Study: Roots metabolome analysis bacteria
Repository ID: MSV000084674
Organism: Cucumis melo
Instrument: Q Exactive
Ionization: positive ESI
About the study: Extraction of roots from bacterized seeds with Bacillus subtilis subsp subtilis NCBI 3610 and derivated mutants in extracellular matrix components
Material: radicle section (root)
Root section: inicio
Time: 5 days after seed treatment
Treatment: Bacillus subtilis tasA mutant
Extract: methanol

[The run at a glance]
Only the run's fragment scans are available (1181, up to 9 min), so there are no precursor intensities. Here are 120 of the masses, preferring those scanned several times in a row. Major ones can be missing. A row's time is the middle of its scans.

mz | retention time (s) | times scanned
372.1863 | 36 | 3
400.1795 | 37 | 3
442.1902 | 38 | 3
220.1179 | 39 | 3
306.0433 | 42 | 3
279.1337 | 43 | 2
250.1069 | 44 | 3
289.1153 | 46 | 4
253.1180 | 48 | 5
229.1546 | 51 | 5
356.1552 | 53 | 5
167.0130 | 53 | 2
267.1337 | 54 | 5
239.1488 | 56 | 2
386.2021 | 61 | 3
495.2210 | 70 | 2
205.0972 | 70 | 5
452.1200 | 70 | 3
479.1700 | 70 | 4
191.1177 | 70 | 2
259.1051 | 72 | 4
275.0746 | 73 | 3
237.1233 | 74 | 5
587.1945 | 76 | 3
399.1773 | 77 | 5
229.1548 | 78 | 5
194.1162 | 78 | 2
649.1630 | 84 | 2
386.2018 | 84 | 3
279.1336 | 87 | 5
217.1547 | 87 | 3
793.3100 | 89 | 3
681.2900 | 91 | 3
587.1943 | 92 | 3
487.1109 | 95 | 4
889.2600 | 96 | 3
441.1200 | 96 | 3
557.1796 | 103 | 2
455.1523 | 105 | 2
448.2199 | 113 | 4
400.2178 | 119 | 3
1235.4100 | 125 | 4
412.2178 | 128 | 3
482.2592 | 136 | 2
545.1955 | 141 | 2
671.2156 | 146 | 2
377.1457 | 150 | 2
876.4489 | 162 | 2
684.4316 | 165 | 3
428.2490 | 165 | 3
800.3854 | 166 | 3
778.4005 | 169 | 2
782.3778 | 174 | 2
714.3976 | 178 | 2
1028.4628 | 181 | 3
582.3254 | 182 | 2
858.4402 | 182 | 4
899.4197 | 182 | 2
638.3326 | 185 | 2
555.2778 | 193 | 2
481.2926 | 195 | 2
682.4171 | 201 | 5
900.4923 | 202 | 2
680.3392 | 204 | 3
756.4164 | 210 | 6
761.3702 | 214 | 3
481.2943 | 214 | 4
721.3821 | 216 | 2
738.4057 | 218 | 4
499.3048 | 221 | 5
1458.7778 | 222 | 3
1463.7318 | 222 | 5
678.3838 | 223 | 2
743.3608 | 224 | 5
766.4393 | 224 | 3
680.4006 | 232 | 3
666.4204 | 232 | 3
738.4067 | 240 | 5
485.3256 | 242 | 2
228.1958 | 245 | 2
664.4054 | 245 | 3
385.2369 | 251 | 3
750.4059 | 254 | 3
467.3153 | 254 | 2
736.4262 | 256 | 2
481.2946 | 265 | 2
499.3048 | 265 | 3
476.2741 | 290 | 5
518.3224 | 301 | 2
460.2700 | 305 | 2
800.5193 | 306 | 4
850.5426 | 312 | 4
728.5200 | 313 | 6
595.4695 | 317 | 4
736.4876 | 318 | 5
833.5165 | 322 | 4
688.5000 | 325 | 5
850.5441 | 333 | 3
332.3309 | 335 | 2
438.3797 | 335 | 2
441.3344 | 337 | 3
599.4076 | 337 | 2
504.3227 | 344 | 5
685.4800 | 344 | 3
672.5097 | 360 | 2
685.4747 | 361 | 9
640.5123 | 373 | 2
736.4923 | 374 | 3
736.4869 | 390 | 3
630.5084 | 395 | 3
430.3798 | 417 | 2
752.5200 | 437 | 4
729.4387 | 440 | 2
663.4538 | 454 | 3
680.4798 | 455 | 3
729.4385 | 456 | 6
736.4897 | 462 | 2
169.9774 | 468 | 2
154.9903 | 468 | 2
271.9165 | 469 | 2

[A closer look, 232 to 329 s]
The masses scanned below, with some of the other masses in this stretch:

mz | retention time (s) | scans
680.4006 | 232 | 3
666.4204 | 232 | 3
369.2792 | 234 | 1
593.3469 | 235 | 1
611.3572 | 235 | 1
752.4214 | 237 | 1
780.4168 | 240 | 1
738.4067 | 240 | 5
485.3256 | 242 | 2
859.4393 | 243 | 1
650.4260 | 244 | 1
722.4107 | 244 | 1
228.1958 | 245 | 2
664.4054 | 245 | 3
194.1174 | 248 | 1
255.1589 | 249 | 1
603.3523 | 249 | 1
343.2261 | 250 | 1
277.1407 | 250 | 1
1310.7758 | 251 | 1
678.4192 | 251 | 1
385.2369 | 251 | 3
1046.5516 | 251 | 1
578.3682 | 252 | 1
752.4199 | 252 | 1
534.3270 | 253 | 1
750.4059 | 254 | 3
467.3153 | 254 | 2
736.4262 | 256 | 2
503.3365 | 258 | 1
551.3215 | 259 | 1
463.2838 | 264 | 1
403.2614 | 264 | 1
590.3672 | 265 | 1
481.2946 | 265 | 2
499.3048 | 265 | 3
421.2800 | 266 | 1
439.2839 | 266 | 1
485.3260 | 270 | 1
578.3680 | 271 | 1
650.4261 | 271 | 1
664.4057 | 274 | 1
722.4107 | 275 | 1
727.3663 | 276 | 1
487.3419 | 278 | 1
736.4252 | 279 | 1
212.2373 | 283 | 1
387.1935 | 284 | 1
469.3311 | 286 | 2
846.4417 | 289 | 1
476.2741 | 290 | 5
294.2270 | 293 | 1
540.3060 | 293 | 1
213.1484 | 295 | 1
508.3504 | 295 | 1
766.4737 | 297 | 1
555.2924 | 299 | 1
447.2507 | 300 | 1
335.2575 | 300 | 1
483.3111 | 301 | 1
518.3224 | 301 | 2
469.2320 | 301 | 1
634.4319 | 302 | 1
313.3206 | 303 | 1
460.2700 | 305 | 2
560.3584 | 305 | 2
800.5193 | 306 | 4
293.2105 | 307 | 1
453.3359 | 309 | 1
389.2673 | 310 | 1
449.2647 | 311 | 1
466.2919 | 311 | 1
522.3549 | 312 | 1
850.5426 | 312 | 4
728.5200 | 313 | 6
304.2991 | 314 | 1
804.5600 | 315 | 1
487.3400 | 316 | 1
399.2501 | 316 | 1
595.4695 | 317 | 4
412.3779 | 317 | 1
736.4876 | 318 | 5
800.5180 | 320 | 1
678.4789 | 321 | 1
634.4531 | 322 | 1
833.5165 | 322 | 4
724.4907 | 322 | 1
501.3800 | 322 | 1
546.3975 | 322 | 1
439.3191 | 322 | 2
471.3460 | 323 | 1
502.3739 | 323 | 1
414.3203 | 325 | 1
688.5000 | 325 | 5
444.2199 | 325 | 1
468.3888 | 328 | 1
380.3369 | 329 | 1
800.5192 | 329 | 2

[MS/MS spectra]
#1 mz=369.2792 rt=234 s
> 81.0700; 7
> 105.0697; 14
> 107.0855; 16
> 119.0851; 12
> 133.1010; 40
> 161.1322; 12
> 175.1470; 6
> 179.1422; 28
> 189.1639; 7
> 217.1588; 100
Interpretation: Level 4: C25H37O2+.
Assigned peaks: 217.1588 = C15H21O+ loss of C10H16O | 189.1639 = C14H21+ loss of C11H16O2 | 179.1422 = C12H19O+ loss of C13H18O | 175.1470 = C13H19+ loss of C12H18O2 | 161.1322 = C12H17+ | 133.1010 = C10H13+ | 119.0851 = C9H11+ | 107.0855 = C8H11+ | 105.0697 = C8H9+ | 81.0700 = C6H9+

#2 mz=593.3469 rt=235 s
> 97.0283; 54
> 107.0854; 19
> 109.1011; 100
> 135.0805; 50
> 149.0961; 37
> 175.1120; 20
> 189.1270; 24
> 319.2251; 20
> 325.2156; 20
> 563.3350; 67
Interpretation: The ion is C36H49O7+. This ion alone may not settle the call. Confidence 0.96.
Assigned peaks: 563.3350 = C35H47O6+ loss of CH2O | 325.2156 = C22H29O2+ | 319.2251 = C20H31O3+ | 189.1270 = C13H17O+ | 175.1120 = C12H15O+ | 149.0961 = C10H13O+ | 135.0805 = C9H11O+ | 109.1011 = C8H13+ | 107.0854 = C8H11+ | 97.0283 = C5H5O2+

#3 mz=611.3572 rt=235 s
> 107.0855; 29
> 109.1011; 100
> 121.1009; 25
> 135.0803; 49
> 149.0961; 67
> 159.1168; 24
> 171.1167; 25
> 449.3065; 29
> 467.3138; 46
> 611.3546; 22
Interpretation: The ion is C36H51O8+. Confidence 0.97.
Assigned peaks: 611.3546 = C36H51O8+ (precursor) | 467.3138 = C30H43O4+ loss of C6H8O4 | 449.3065 = C30H41O3+ loss of C6H10O5 | 171.1167 = C13H15+ | 159.1168 = C12H15+ | 149.0961 = C10H13O+ | 135.0803 = C9H11O+ | 121.1009 = C9H13+ | 109.1011 = C8H13+ | 107.0855 = C8H11+

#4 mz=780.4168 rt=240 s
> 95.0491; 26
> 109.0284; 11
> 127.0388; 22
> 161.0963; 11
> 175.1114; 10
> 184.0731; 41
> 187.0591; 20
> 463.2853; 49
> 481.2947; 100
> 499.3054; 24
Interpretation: Small ions: 127.0388 C6H7O3+, 109.0284 C6H5O2+, 95.0491 C6H7O+.

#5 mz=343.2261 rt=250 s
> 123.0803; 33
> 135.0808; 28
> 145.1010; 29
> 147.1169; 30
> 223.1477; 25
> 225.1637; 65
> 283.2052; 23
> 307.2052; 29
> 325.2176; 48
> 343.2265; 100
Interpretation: The ion is C22H31O3+. Confidence 1.00.
Assigned peaks: 343.2265 = C22H31O3+ (precursor) | 307.2052 = C22H27O+ loss of 2 H2O | 283.2052 = C20H27O+ loss of C2H4O2 | 225.1637 = C17H21+ loss of C5H10O3 | 223.1477 = C17H19+ loss of C5H12O3 | 147.1169 = C11H15+ loss of C11H16O3 | 145.1010 = C11H13+ loss of C11H18O3 | 135.0808 = C9H11O+ | 123.0803 = C8H11O+

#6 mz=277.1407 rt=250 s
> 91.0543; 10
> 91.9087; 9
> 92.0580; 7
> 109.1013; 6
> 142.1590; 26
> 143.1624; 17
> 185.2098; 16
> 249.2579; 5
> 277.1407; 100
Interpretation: Small ions: 142.1590 C9H20N+, 109.1013 C8H13+, 91.0543 C7H7+. Often a marker: 91.0543 (benzyl or tropylium); isomers are possible.

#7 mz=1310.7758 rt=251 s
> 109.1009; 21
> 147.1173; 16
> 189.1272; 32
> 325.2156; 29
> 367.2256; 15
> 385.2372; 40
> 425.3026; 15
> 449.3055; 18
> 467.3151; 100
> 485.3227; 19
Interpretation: Likely formula C36H54O10 ([2M+NH4]+, ion C72H112NO20+). Confidence 0.85. Class: Steroids and steroid derivatives. This ion alone may not settle the call.
Assigned peaks: 467.3151 = C30H43O4+ | 449.3055 = C30H41O3+ | 425.3026 = C28H41O3+ | 385.2372 = C24H33O4+ | 367.2256 = C24H31O3+ | 325.2156 = C22H29O2+ | 189.1272 = C13H17O+ | 147.1173 = C11H15+ | 109.1009 = C8H13+

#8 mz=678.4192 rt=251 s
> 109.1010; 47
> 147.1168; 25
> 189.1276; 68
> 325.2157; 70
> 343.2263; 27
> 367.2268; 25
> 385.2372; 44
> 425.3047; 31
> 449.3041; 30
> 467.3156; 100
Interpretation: Small ions: 147.1168 C11H15+, 109.1010 C8H13+.

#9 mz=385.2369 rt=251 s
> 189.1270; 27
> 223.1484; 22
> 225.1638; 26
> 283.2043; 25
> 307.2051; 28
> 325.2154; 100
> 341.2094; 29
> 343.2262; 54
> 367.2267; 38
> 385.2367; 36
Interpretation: The ion is C24H33O4+. Possibly formed in the source. Confidence 1.00.
Assigned peaks: 385.2367 = C24H33O4+ (precursor) | 367.2267 = C24H31O3+ loss of H2O | 343.2262 = C22H31O3+ loss of C2H2O | 341.2094 = C22H29O3+ loss of C2H4O | 325.2154 = C22H29O2+ loss of C2H4O2 | 307.2051 = C22H27O+ loss of C2H6O3 | 283.2043 = C20H27O+ loss of C4H6O3 | 225.1638 = C17H21+ loss of C7H12O4 | 223.1484 = C17H19+ loss of C7H14O4 | 189.1270 = C13H17O+ loss of C11H16O3

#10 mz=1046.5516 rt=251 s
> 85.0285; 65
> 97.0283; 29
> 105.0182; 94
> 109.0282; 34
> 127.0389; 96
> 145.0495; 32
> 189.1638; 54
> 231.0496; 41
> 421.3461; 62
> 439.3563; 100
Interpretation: Likely formula C51H80O21 ([M+NH4]+, ion C51H84NO21+). Confidence 0.99.
Assigned peaks: 439.3563 = C30H47O2+ | 421.3461 = C30H45O+ | 231.0496 = C9H11O7+ | 189.1638 = C14H21+ | 145.0495 = C6H9O4+ | 127.0389 = C6H7O3+ | 109.0282 = C6H5O2+ | 105.0182 = C3H5O4+ | 97.0283 = C5H5O2+ | 85.0285 = C4H5O2+

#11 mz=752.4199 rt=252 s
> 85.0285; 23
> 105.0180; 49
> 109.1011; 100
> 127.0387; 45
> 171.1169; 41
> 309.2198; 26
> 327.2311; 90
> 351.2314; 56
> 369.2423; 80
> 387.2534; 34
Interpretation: Likely formula C39H58O13 ([M+NH4]+, ion C39H62NO13+). Confidence 0.96.
Assigned peaks: 387.2534 = C24H35O4+ | 369.2423 = C24H33O3+ | 351.2314 = C24H31O2+ | 327.2311 = C22H31O2+ | 309.2198 = C22H29O+ | 171.1169 = C13H15+ | 127.0387 = C6H7O3+ | 109.1011 = C8H13+ | 105.0180 = C3H5O4+ | 85.0285 = C4H5O2+

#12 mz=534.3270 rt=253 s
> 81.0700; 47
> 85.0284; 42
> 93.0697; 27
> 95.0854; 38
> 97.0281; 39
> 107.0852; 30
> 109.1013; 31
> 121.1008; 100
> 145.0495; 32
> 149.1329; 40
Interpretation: Likely formula C26H44O10 ([M+NH4]+, ion C26H48NO10+). Confidence 0.99.
Assigned peaks: 149.1329 = C11H17+ | 145.0495 = C6H9O4+ | 121.1008 = C9H13+ | 109.1013 = C8H13+ | 107.0852 = C8H11+ | 97.0281 = C5H5O2+ | 95.0854 = C7H11+ | 93.0697 = C7H9+ | 85.0284 = C4H5O2+ | 81.0700 = C6H9+
Ranked candidates for C26H44O10 [M+NH4]+: CC1CCC(C(C)(C)OC2OC(COC3OCC(O)C(O)C3O)C(O)C(O)C2O)CC2=C1CCC2C (0.08) | C=CC(C)(CCC=C(C)CCC=C(C)C)OC1OC(COC2OCC(O)C(O)C2O)C(O)C(O)C1O (in silico) (0.04) | something else (0.88)

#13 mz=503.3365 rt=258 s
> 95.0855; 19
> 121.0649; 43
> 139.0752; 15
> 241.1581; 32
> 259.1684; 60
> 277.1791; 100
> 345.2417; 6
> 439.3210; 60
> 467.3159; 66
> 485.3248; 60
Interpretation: The ion is C30H47O6+. Confidence 0.97.
Assigned peaks: 485.3248 = C30H45O5+ loss of H2O | 467.3159 = C30H43O4+ loss of 2 H2O | 439.3210 = C29H43O3+ loss of CH2O2 + H2O | 345.2417 = C22H33O3+ loss of C8H14O3 | 277.1791 = C17H25O3+ | 259.1684 = C17H23O2+ | 241.1581 = C17H21O+ | 139.0752 = C8H11O2+ | 121.0649 = C8H9O+ | 95.0855 = C7H11+

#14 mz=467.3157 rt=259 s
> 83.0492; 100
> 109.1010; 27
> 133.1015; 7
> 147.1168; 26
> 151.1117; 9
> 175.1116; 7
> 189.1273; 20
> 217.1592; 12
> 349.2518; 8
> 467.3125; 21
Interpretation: The ion is C30H43O4+. Confidence 1.00.
Assigned peaks: 467.3125 = C30H43O4+ (precursor) | 349.2518 = C25H33O+ loss of C5H10O3 | 217.1592 = C15H21O+ | 189.1273 = C13H17O+ | 175.1116 = C12H15O+ | 151.1117 = C10H15O+ | 147.1168 = C11H15+ | 133.1015 = C10H13+ | 109.1010 = C8H13+ | 83.0492 = C5H7O+

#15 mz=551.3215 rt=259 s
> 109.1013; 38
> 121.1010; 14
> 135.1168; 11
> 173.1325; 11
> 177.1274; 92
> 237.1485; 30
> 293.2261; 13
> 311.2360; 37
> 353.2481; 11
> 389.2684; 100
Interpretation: Tentative formulas, best first: C30H47O9+ 0.72. Under C30H47O9+: fragments: 389.2684 C24H37O4+, 353.2481 C24H33O2+, 311.2360 C22H31O+, 293.2261 C22H29+, 237.1485 C14H21O3+, 177.1274 C12H17O+, 173.1325 C13H17+, 135.1168 C10H15+, 121.1010 C9H13+, 109.1013 C8H13+. Losses from the precursor: C6H10O5 to 389.2684.

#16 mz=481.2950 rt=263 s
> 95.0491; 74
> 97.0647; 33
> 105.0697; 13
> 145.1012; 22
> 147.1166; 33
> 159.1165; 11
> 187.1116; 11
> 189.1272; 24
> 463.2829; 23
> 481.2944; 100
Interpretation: The ion is C30H41O5+. Confidence 1.00.
Assigned peaks: 481.2944 = C30H41O5+ (precursor) | 463.2829 = C30H39O4+ loss of H2O | 189.1272 = C13H17O+ | 187.1116 = C13H15O+ | 159.1165 = C12H15+ | 147.1166 = C11H15+ | 145.1012 = C11H13+ | 105.0697 = C8H9+ | 97.0647 = C6H9O+ | 95.0491 = C6H7O+

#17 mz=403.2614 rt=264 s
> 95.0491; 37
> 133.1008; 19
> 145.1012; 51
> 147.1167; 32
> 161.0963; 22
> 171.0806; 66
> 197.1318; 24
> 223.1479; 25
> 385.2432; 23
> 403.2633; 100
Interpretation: Tentative formulas, best first: C28H35O2+ 0.16. Small ions: 147.1167 C11H15+, 145.1012 C11H13+, 133.1008 C10H13+, 95.0491 C6H7O+.

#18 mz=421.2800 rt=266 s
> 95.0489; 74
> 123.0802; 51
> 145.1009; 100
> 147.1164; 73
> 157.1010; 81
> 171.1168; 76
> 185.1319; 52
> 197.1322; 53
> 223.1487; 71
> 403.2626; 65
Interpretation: Tentative formulas, best first: C21H41O8+ 0.58; C22H37N4O4+ 0.17. If right, neutral C21H40O8, [M+H]+. Under C21H41O8+: assigned ions: 223.1487 C17H19+, 197.1322 C15H17+, 185.1319 C14H17+, 171.1168 C13H15+, 157.1010 C12H13+, 147.1164 C11H15+, 145.1009 C11H13+, 123.0802 C8H11O+, 95.0489 C6H7O+.

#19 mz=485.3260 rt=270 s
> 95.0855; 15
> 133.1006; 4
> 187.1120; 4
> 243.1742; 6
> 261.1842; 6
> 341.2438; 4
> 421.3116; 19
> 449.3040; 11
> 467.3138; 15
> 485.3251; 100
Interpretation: The ion is C30H45O5+. Confidence 1.00.
Assigned peaks: 485.3251 = C30H45O5+ (precursor) | 467.3138 = C30H43O4+ loss of H2O | 449.3040 = C30H41O3+ loss of 2 H2O | 421.3116 = C29H41O2+ loss of CH2O2 + H2O | 261.1842 = C17H25O2+ | 243.1742 = C17H23O+ | 187.1120 = C13H15O+ | 133.1006 = C10H13+ | 95.0855 = C7H11+

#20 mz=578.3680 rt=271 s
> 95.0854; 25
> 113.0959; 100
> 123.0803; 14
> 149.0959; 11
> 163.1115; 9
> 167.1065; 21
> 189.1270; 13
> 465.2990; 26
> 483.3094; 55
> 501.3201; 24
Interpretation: Formula C32H48O8, ion [M+NH4]+. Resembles Dihydrocucurbitacin b (CC(=O)OC(C)(C)CCC(=O)C(C)(O)C1C(O)CC2(C)C3CC=C4C(CC(O)C(=O)C4(C)C)C3(C)C(=O)CC12C) but not peak for peak; possibly an isomer.
Assigned peaks: 501.3201 = C30H45O6+ loss of C2H7NO2 | 483.3094 = C30H43O5+ | 465.2990 = C30H41O4+ | 189.1270 = C13H17O+ | 167.1065 = C10H15O2+ | 163.1115 = C11H15O+ | 149.0959 = C10H13O+ | 123.0803 = C8H11O+ | 113.0959 = C7H13O+ | 95.0854 = C7H11+

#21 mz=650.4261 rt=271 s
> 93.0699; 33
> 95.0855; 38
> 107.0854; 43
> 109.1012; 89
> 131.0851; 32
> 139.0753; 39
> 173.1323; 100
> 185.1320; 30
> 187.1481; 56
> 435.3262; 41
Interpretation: The ion is C36H60NO9+. Confidence 0.92.
Assigned peaks: 187.1481 = C14H19+ | 185.1320 = C14H17+ | 173.1323 = C13H17+ | 139.0753 = C8H11O2+ | 131.0851 = C10H11+ | 109.1012 = C8H13+ | 107.0854 = C8H11+ | 95.0855 = C7H11+ | 93.0699 = C7H9+

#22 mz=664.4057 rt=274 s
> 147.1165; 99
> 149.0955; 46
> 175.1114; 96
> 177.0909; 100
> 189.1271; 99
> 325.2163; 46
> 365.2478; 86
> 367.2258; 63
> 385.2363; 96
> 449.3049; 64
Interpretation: Likely formula C36H54O10 ([M+NH4]+, ion C36H58NO10+). Confidence 0.92. Class: Steroids and steroid derivatives.
Assigned peaks: 385.2363 = C24H33O4+ | 367.2258 = C24H31O3+ | 365.2478 = C25H33O2+ | 325.2163 = C22H29O2+ | 189.1271 = C13H17O+ | 177.0909 = C11H13O2+ | 175.1114 = C12H15O+ | 149.0955 = C10H13O+ | 147.1165 = C11H15+

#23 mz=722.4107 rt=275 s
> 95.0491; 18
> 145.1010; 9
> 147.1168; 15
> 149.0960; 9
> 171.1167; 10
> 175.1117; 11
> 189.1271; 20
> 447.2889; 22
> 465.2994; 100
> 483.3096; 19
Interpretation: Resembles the [M+NH4]+ spectrum of Cucurbitacin B 2-O-beta-D-glucoside (CC(=O)OC(C)(C)C=CC(=O)C(C)(O)C1C(O)CC2(C)C3CC=C4C(CC(OC5OC(CO)C(O)C(O)C5O)C(=O)C4(C)C)C3(C)C(=O)CC12C, m/z 738.4059); the precursor differs by -O. That gives C38H56O12 ([M+NH4]+). The scaffold is a hypothesis.
Assigned peaks: 483.3096 = C30H43O5+ | 465.2994 = C30H41O4+ | 189.1271 = C13H17O+ | 175.1117 = C12H15O+ | 171.1167 = C13H15+ | 149.0960 = C10H13O+ | 147.1168 = C11H15+ | 145.1010 = C11H13+ | 95.0491 = C6H7O+

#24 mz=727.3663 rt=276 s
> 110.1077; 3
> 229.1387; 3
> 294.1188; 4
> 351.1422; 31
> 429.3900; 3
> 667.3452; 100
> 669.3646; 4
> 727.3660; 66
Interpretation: Appears at about the same time as scan 23, and together they fit one molecule, C38H56O12, as [M+NH4]+ there and [M+Na]+ here. That would make the ion C38H56NaO12+.
Assigned peaks: 727.3660 = C38H56NaO12+ (precursor) | 667.3452 = C36H52NaO10+ loss of C2H4O2
Ranked candidates for C38H56O12 [M+Na]+: CC(=O)OC1CC23CC24CCC(OC2OC(CO)C(O)C(O)C2O)C(C)(C)C4CC=C3C2(C)CC3(O)OC(C(=O)C4OC4(C)C)C(C)C3C12C (0.22) | CC(=O)OC1CC23CC24CCC(OC2OC(C(O)CO)C(O)C2O)C(C)(C)C4CC=C3C2(C)C1(C)CC1C(C)C(C(=O)C3OC3(C)C)OC12O (0.04) | something else (0.74)

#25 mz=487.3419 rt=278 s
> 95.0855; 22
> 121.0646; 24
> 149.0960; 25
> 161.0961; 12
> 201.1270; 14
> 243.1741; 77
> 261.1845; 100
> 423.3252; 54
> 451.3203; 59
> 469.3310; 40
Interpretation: The ion is C30H47O5+. Confidence 1.00.
Assigned peaks: 469.3310 = C30H45O4+ loss of H2O | 451.3203 = C30H43O3+ loss of 2 H2O | 423.3252 = C29H43O2+ loss of CH2O2 + H2O | 261.1845 = C17H25O2+ | 243.1741 = C17H23O+ | 201.1270 = C14H17O+ | 161.0961 = C11H13O+ | 149.0960 = C10H13O+ | 121.0646 = C8H9O+ | 95.0855 = C7H11+

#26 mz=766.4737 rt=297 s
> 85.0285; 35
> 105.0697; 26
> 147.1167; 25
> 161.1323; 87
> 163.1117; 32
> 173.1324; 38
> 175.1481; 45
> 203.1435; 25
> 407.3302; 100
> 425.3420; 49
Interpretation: Likely formula C41H64O12 ([M+NH4]+, ion C41H68NO12+). Confidence 0.87.
Assigned peaks: 425.3420 = C29H45O2+ | 407.3302 = C29H43O+ | 203.1435 = C14H19O+ | 175.1481 = C13H19+ | 173.1324 = C13H17+ | 163.1117 = C11H15O+ | 161.1323 = C12H17+ | 147.1167 = C11H15+ | 105.0697 = C8H9+ | 85.0285 = C4H5O2+

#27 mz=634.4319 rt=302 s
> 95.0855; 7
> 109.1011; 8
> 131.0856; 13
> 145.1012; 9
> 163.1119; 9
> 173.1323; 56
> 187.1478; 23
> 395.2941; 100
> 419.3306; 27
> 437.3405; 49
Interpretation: Likely formula C36H56O8 ([M+NH4]+, ion C36H60NO8+). Confidence 0.72.
Assigned peaks: 437.3405 = C30H45O2+ loss of C6H15NO6 | 395.2941 = C27H39O2+ | 187.1478 = C14H19+ | 173.1323 = C13H17+ | 163.1119 = C11H15O+ | 145.1012 = C11H13+ | 131.0856 = C10H11+ | 109.1011 = C8H13+ | 95.0855 = C7H11+

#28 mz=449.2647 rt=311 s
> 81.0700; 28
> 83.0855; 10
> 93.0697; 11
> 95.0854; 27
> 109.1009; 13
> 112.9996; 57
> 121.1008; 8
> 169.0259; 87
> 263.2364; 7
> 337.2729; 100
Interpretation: Likely formula C22H41O7P ([M+H]+, ion C22H42O7P+). Confidence 0.96. Class: Glycerophospholipids.
Assigned peaks: 337.2729 = C21H37O3+ loss of CH5O4P | 263.2364 = C18H31O+ loss of C4H11O6P | 169.0259 = C4H10O5P+ | 121.1008 = C9H13+ | 112.9996 = CH6O4P+ | 109.1009 = C8H13+ | 95.0854 = C7H11+ | 93.0697 = C7H9+ | 83.0855 = C6H11+ | 81.0700 = C6H9+
Ranked candidates for C22H41O7P [M+H]+: CCCCCC=CCC=CCCCCCCCC(=O)OCC(O)COP(=O)(O)OC (0.44) | CCCCCC=CCC=CCCCCCCCC(=O)OC(CO)COP(=O)(O)OC (in silico) (0.05) | something else (0.51)

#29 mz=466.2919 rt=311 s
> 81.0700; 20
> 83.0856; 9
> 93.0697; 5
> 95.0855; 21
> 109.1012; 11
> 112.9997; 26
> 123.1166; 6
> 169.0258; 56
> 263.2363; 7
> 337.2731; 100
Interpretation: Appears at about the same time as scan 28, and the two masses fit one molecule, C22H41O7P, as [M+H]+ there and [M+NH4]+ here. Tentatively CCCCCC=CCC=CCCCCCCCC(=O)OCC(O)COP(=O)(O)OC or a related isomer (C22H41O7P, [M+NH4]+). Confidence 0.52.
Assigned peaks: 337.2731 = C21H37O3+ | 263.2363 = C18H31O+ | 169.0258 = C4H10O5P+ | 123.1166 = C9H15+ | 112.9997 = CH6O4P+ | 109.1012 = C8H13+ | 95.0855 = C7H11+ | 93.0697 = C7H9+ | 83.0856 = C6H11+ | 81.0700 = C6H9+

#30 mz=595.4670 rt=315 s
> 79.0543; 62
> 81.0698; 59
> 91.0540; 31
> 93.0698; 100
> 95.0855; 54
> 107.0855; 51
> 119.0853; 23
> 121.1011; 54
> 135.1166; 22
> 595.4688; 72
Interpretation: Small ions: 135.1166 C10H15+, 121.1011 C9H13+, 119.0853 C9H11+, 107.0855 C8H11+, 95.0855 C7H11+, 93.0698 C7H9+, 91.0540 C7H7+, 81.0698 C6H9+, 79.0543 C6H7+. Often a marker: 91.0540 (benzyl or tropylium); isomers are possible.

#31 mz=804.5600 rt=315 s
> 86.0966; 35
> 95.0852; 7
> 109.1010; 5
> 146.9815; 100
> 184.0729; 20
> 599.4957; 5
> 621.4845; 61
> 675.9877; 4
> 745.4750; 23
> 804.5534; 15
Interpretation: Small ions: 95.0852 C7H11+, 86.0966 C5H12N+.

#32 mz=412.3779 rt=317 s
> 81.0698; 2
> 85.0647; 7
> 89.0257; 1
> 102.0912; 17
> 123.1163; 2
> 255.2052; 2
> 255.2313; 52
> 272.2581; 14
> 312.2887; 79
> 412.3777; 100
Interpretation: Likely formula C25H49NO3 ([M+H]+, ion C25H50NO3+). Confidence 0.90.
Assigned peaks: 412.3777 = C25H50NO3+ (precursor) | 312.2887 = C19H38NO2+ loss of C6H12O | 272.2581 = C16H34NO2+ loss of C9H16O | 255.2313 = C16H31O2+ loss of C9H19NO | 102.0912 = C5H12NO+ | 85.0647 = C5H9O+
Ranked candidates for C25H49NO3 [M+H]+: CCCCCCCCCCCCCC(=O)OCCN1C(C)(C)CC(O)CC1(C)C (in silico) (0.18) | something else (0.82)

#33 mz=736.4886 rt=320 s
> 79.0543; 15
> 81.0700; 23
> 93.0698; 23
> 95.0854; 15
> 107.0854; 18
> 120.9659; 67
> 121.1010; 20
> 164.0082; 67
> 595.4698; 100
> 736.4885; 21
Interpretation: The ion is C39H72NNaO8P+. Confidence 0.92.
Assigned peaks: 736.4885 = C39H72NNaO8P+ (precursor) | 164.0082 = C2H8NNaO4P+ | 121.1010 = C9H13+ | 107.0854 = C8H11+ | 95.0854 = C7H11+ | 93.0698 = C7H9+ | 81.0700 = C6H9+ | 79.0543 = C6H7+

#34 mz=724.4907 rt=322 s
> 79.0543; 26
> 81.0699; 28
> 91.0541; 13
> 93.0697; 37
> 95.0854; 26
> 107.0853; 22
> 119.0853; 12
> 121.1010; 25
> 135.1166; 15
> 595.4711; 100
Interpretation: The ion is C38H72NNaO8P+. This ion alone may not settle the call. Confidence 0.90.
Assigned peaks: 135.1166 = C10H15+ | 121.1010 = C9H13+ | 119.0853 = C9H11+ | 107.0853 = C8H11+ | 95.0854 = C7H11+ | 93.0697 = C7H9+ | 91.0541 = C7H7+ | 81.0699 = C6H9+ | 79.0543 = C6H7+

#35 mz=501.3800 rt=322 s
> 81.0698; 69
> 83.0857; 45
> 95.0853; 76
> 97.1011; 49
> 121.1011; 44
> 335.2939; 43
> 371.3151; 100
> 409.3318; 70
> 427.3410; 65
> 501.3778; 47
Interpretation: Tentative formulas, best first: C28H53O7+ 0.70; C29H49N4O3+ 0.30. If right, neutral C28H52O7, [M+H]+. Under C28H53O7+: fragments: 427.3410 C25H47O5+, 409.3318 C25H45O4+, 371.3151 C22H43O4+, 335.2939 C22H39O2+, 121.1011 C9H13+, 97.1011 C7H13+, 95.0853 C7H11+, 83.0857 C6H11+, 81.0698 C6H9+.

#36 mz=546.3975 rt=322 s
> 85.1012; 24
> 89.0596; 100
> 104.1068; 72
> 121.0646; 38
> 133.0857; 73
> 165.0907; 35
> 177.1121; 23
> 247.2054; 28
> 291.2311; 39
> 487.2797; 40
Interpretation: The ion is C29H56NO8+. Confidence 1.00. Class: Phenol ethers.
Assigned peaks: 291.2311 = C19H31O2+ | 247.2054 = C17H27O+ | 165.0907 = C10H13O2+ | 121.0646 = C8H9O+ | 85.1012 = C6H13+

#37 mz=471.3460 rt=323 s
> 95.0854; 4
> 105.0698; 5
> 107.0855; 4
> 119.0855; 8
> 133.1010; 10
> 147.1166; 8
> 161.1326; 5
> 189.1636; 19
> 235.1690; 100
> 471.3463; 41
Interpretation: The ion is C30H47O4+. Confidence 1.00. Class: Prenol lipids.
Assigned peaks: 471.3463 = C30H47O4+ (precursor) | 235.1690 = C15H23O2+ | 189.1636 = C14H21+ | 161.1326 = C12H17+ | 147.1166 = C11H15+ | 133.1010 = C10H13+ | 119.0855 = C9H11+ | 105.0698 = C8H9+

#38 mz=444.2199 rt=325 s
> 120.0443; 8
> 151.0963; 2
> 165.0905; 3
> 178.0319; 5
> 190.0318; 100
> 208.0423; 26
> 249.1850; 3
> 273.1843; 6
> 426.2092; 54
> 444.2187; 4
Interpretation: Likely formula C25H33NO4S ([M+H]+, ion C25H34NO4S+). Confidence 0.97.
Assigned peaks: 444.2187 = C25H34NO4S+ (precursor) | 426.2092 = C25H32NO3S+ loss of H2O | 273.1843 = C18H25O2+ loss of C7H9NO2S | 208.0423 = C10H10NO2S+ | 190.0318 = C10H8NOS+ | 178.0319 = C9H8NOS+ | 120.0443 = C7H6NO+

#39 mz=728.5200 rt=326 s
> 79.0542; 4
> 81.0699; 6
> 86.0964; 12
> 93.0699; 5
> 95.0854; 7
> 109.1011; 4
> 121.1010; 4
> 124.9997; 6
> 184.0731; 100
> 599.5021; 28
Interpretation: phosphatidylcholine; PC 32:3; C40H74NO8P; [M+H]+.
Assigned peaks: 599.5021 = C39H67O4+ | 184.0731 = C5H15NO4P+ | 124.9997 = C2H6O4P+ | 121.1010 = C9H13+ | 95.0854 = C7H11+ | 93.0699 = C7H9+ | 86.0964 = C5H12N+ | 81.0699 = C6H9+ | 79.0542 = C6H7+

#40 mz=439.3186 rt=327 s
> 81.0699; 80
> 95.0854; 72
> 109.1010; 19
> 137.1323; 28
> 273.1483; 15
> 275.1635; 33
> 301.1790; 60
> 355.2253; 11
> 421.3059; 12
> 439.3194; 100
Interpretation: The ion is C29H43O3+. This scan alone may not settle the call. Confidence 0.94.
Assigned peaks: 439.3194 = C29H43O3+ (precursor) | 355.2253 = C23H31O3+ loss of C6H12 | 301.1790 = C19H25O3+ loss of C10H18 | 275.1635 = C17H23O3+ loss of C12H20 | 273.1483 = C17H21O3+ loss of C12H22 | 137.1323 = C10H17+ | 109.1010 = C8H13+ | 95.0854 = C7H11+ | 81.0699 = C6H9+

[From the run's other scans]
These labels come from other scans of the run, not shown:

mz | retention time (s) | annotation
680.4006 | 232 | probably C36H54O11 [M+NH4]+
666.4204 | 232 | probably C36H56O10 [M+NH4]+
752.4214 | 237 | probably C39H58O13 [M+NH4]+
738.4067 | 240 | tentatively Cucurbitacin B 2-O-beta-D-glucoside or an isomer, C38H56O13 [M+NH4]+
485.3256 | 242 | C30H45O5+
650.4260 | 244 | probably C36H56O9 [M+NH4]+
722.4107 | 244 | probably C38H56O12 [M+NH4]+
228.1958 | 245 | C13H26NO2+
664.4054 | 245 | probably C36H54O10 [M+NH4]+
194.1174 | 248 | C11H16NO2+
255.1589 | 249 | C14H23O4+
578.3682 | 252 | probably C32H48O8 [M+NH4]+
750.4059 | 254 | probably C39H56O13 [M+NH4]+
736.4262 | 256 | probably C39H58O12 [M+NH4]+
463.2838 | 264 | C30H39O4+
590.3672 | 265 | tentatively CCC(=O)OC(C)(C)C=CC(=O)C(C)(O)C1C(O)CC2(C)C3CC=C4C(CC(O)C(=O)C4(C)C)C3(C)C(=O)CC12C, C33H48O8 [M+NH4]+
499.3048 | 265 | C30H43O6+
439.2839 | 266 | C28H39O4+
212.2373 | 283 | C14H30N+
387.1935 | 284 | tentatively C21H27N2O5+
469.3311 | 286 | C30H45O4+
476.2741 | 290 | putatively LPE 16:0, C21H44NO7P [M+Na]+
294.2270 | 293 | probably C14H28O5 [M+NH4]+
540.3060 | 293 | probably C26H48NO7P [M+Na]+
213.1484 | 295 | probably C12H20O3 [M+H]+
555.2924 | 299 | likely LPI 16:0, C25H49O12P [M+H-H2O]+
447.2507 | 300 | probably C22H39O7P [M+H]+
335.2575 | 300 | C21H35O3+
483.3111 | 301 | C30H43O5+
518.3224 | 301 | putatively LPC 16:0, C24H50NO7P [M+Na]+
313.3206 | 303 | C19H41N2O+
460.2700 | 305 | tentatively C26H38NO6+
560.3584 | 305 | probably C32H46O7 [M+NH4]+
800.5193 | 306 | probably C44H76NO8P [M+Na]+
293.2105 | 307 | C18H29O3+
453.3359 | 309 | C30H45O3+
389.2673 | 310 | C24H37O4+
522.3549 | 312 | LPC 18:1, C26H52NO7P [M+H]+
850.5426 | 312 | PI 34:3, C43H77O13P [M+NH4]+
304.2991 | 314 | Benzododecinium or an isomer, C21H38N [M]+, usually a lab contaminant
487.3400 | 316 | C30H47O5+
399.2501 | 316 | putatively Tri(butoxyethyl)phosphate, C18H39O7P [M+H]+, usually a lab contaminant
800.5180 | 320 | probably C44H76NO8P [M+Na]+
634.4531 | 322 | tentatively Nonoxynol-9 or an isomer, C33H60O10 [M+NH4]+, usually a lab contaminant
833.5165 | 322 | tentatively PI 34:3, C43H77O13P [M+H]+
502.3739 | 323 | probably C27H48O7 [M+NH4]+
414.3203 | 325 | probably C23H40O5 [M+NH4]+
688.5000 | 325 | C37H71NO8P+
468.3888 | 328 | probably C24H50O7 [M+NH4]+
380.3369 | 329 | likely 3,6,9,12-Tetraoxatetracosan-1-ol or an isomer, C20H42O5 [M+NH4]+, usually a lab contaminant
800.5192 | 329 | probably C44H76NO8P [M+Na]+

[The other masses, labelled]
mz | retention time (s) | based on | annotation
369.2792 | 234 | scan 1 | C25H37O2+
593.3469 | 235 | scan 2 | probably C36H49O7+
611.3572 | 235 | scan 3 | C36H51O8+
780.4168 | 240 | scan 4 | not assigned
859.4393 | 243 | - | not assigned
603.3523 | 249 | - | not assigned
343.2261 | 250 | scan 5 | C22H31O3+
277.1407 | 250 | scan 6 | not assigned
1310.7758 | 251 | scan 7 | probably C36H54O10 [2M+NH4]+
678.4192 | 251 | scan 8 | not assigned
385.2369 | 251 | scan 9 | C24H33O4+
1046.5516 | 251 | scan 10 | probably C51H80O21 [M+NH4]+
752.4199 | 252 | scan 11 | probably C39H58O13 [M+NH4]+
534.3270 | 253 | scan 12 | probably C26H44O10 [M+NH4]+
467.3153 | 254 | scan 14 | C30H43O4+
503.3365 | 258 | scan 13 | C30H47O6+
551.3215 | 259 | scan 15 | not assigned
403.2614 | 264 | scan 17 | not assigned
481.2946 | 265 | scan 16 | C30H41O5+
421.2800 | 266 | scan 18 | not assigned
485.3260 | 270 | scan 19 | C30H45O5+
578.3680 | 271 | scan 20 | tentatively Dihydrocucurbitacin b or an isomer, C32H48O8 [M+NH4]+
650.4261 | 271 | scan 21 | C36H60NO9+
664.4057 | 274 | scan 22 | probably C36H54O10 [M+NH4]+
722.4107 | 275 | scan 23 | probably C38H56O12 [M+NH4]+
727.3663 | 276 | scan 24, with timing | probably [M+Na]+ of the molecule that gives 722.4107 (C38H56O12)
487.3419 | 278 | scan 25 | C30H47O5+
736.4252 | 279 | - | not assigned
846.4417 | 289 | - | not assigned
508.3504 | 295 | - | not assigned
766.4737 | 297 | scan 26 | probably C41H64O12 [M+NH4]+
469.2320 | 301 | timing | probably [M+Na]+ of the molecule that gives 447.2507 (C22H39O7P)
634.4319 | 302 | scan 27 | probably C36H56O8 [M+NH4]+
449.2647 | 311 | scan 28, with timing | probably [M+H]+ of the molecule that gives 466.2919 (tentatively CCCCCC=CCC=CCCCCCCCC(=O)OCC(O)COP(=O)(O)OC or an isomer)
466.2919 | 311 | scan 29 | tentatively CCCCCC=CCC=CCCCCCCCC(=O)OCC(O)COP(=O)(O)OC or an isomer, C22H41O7P [M+NH4]+
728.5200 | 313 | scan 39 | PC 32:3, C40H74NO8P [M+H]+
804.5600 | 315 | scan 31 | not assigned
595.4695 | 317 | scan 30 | not assigned
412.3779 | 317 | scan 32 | probably C25H49NO3 [M+H]+
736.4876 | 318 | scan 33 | C39H72NNaO8P+
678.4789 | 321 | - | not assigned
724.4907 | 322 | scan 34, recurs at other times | probably C38H72NNaO8P+ (perhaps background, or a peak's tail)
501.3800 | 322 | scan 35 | not assigned
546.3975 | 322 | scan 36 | C29H56NO8+
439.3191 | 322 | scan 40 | probably C29H43O3+
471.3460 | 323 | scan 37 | C30H47O4+
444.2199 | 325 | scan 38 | probably C25H33NO4S [M+H]+

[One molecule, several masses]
- At 275 s, 2 masses probably come from one molecule, C38H56O12: 722.4107 [M+NH4]+ and 727.3663 [M+Na]+.
- At 300 s, 2 masses probably come from one molecule, C22H39O7P: 447.2507 [M+H]+ and 469.2320 [M+Na]+.
- At 311 s, 2 masses probably come from one molecule, tentatively CCCCCC=CCC=CCCCCCCCC(=O)OCC(O)COP(=O)(O)OC or an isomer (C22H41O7P): 466.2919 [M+NH4]+ and 449.2647 [M+H]+.